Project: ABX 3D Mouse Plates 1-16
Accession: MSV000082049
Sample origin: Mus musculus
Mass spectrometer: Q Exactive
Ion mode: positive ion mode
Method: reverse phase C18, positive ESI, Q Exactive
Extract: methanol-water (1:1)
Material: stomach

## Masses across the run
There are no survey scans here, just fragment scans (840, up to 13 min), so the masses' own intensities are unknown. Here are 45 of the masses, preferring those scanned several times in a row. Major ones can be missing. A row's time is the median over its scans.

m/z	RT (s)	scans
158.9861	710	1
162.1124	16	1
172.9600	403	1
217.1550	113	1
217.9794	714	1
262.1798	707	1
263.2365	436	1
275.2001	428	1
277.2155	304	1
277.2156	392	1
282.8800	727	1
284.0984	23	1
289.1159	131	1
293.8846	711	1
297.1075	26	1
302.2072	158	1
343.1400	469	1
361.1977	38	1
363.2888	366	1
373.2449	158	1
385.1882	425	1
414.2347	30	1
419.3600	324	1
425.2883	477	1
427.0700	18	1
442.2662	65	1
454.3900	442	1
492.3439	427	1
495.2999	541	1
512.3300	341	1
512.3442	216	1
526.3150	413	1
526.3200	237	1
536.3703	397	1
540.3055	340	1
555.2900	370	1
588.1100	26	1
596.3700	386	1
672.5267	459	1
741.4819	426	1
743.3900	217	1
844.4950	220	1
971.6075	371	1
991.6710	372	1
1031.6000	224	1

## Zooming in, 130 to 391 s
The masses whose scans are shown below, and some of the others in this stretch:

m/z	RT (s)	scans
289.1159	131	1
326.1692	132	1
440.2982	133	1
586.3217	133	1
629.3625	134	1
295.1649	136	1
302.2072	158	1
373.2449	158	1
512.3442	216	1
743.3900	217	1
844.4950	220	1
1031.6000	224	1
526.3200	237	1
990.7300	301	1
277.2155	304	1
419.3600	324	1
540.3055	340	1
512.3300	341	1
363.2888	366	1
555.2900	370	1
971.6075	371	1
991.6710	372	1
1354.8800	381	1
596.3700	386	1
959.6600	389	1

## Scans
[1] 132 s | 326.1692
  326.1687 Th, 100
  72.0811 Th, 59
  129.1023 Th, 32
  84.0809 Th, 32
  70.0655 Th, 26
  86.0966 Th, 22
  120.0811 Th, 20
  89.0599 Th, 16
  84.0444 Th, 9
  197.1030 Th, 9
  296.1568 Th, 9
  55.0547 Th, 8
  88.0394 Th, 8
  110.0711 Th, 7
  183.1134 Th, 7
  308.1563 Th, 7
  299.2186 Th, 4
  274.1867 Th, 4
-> Ion C13H25N3NaO5+, likely [M+Na]+ of C13H25N3O5; structure open. This ion alone may not settle the call.
Peak assignments: 326.1687 C13H25N3NaO5+ (precursor); 183.1134 C9H15N2O2+ (loss of C4H10NNaO3); 129.1023 C6H13N2O+ (loss of C7H12NNaO4); 120.0811 C8H10N+; 110.0711 C5H8N3+; 89.0599 C4H9O2+; 88.0394 C3H6NO2+; 86.0966 C5H12N+; 84.0809 C5H10N+; 84.0444 C4H6NO+; 72.0811 C4H10N+; 70.0655 C4H8N+; 55.0547 C4H7+

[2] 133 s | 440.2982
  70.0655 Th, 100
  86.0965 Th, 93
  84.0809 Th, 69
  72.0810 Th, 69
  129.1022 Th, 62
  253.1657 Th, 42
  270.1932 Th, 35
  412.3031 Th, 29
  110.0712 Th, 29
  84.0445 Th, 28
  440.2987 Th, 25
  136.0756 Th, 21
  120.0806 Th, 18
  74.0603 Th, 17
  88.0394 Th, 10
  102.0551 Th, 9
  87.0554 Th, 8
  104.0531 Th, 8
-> Best ion formula, uncertain: C20H38N7O4+. This ion alone may not settle the call.
Peak assignments: 440.2987 C20H38N7O4+ (precursor); 412.3031 C19H38N7O3+ (loss of CO); 270.1932 C12H24N5O2+ (loss of C8H14N2O2); 253.1657 C12H21N4O2+ (loss of C8H17N3O2); 136.0756 C8H10NO+; 129.1022 C6H13N2O+; 120.0806 C8H10N+; 110.0712 C5H8N3+; 102.0551 C4H8NO2+; 88.0394 C3H6NO2+; 87.0554 C3H7N2O+; 86.0965 C5H12N+; 84.0809 C5H10N+; 84.0445 C4H6NO+; 74.0603 C3H8NO+; 72.0810 C4H10N+; 70.0655 C4H8N+

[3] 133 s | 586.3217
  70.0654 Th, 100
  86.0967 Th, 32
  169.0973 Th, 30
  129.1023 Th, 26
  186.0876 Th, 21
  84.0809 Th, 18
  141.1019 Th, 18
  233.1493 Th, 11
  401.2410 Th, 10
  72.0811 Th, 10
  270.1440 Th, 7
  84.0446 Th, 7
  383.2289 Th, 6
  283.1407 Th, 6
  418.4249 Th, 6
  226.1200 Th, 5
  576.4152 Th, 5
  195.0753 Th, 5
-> Best ion formula, uncertain: C25H44N7O9+. This scan alone may not settle the call.
Peak assignments: 283.1407 C12H19N4O4+; 233.1493 C10H21N2O4+; 186.0876 C7H12N3O3+; 169.0973 C8H13N2O2+; 141.1019 C7H13N2O+; 129.1023 C6H13N2O+; 86.0967 C5H12N+; 84.0809 C5H10N+; 84.0446 C4H6NO+; 72.0811 C4H10N+; 70.0654 C4H8N+

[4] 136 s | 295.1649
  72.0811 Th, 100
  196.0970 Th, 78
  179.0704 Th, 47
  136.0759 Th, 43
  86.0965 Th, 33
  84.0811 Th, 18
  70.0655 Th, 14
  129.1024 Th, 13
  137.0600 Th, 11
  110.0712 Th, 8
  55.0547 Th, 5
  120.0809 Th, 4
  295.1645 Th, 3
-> Tentatively COC(=O)C(Cc1ccc(O)cc1)NC(=O)C(N)C(C)C or a related isomer (C15H22N2O4, [M+H]+). Class: Carboxylic acids and derivatives.
Peak assignments: 295.1645 C15H23N2O4+ (precursor); 196.0970 C10H14NO3+ (loss of C5H9NO); 179.0704 C10H11O3+ (loss of C5H12N2O); 137.0600 C8H9O2+ (loss of C7H14N2O2); 136.0759 C8H10NO+ (loss of C7H13NO3); 129.1024 C6H13N2O+ (loss of C9H10O3); 120.0809 C8H10N+ (loss of C7H13NO4); 86.0965 C5H12N+; 84.0811 C5H10N+; 72.0811 C4H10N+; 70.0655 C4H8N+; 55.0547 C4H7+

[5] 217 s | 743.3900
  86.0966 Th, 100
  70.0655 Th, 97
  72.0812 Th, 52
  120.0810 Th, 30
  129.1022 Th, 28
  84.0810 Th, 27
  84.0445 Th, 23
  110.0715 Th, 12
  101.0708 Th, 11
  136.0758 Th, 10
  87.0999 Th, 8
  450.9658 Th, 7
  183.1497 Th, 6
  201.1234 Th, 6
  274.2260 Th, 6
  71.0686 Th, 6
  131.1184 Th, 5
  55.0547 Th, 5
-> Fragments with one fitting formula: 136.0758 C8H10NO+, 131.1184 C6H15N2O+, 129.1022 C6H13N2O+, 120.0810 C8H10N+, 110.0715 C5H8N3+, 101.0708 C4H9N2O+, 86.0966 C5H12N+, 84.0810 C5H10N+, 84.0445 C4H6NO+, 72.0812 C4H10N+, 70.0655 C4H8N+, 55.0547 C4H7+. Candidate ion formulas, none certain: C43H55N2O9+, score 0.11.

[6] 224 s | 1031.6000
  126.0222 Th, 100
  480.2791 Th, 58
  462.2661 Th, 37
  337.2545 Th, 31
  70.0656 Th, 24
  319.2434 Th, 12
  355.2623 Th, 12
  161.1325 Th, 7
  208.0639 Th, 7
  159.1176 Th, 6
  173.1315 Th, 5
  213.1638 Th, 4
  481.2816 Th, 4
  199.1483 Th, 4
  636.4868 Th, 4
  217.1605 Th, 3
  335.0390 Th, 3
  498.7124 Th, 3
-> Fragments with one fitting formula: 161.1325 C12H17+, 159.1176 C12H15+, 70.0656 C4H8N+.

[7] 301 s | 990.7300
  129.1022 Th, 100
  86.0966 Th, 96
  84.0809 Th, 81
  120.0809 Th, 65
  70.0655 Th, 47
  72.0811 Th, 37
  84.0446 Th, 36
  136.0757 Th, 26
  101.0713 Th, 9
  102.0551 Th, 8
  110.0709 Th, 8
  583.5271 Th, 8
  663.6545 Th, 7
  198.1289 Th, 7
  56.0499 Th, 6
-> Fragments with one fitting formula: 136.0757 C8H10NO+, 120.0809 C8H10N+, 110.0709 C5H8N3+, 102.0551 C4H8NO2+, 101.0713 C4H9N2O+, 86.0966 C5H12N+, 84.0809 C5H10N+, 84.0446 C4H6NO+, 72.0811 C4H10N+, 70.0655 C4H8N+, 56.0499 C3H6N+.

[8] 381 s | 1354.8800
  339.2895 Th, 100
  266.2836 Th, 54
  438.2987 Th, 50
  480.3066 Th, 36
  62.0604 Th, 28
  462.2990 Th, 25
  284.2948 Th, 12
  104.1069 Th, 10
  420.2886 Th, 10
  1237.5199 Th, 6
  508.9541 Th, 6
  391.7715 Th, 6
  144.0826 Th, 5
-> Fragments with one fitting formula: 104.1069 C5H14NO+, 62.0604 C2H8NO+.

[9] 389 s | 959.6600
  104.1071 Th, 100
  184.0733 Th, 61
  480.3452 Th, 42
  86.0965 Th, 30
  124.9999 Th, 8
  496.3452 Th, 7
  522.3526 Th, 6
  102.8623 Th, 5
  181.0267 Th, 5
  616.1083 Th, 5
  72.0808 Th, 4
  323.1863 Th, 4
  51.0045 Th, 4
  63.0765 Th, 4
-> Fragments with one fitting formula: 104.1071 C5H14NO+, 86.0965 C5H12N+.

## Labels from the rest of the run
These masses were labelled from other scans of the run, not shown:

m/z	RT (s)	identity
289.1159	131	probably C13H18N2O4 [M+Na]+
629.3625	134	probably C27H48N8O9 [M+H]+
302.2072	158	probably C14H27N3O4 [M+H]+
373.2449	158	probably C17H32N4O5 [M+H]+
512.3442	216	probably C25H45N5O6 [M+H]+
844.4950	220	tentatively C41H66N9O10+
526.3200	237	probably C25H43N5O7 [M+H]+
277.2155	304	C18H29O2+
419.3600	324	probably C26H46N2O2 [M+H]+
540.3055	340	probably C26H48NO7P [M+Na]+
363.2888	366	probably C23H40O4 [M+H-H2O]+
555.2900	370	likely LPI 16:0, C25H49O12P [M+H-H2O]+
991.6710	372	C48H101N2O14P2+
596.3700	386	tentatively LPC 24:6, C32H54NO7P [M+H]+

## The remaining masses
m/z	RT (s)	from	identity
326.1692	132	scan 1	probably C13H25N3O5 [M+Na]+
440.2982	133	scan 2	tentatively C20H38N7O4+
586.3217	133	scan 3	tentatively C25H44N7O9+
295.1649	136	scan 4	tentatively COC(=O)C(Cc1ccc(O)cc1)NC(=O)C(N)C(C)C or an isomer, C15H22N2O4 [M+H]+
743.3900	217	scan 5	not assigned
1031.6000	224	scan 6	not assigned
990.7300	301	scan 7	not assigned
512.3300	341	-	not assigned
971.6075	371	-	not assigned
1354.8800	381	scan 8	not assigned
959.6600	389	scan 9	not assigned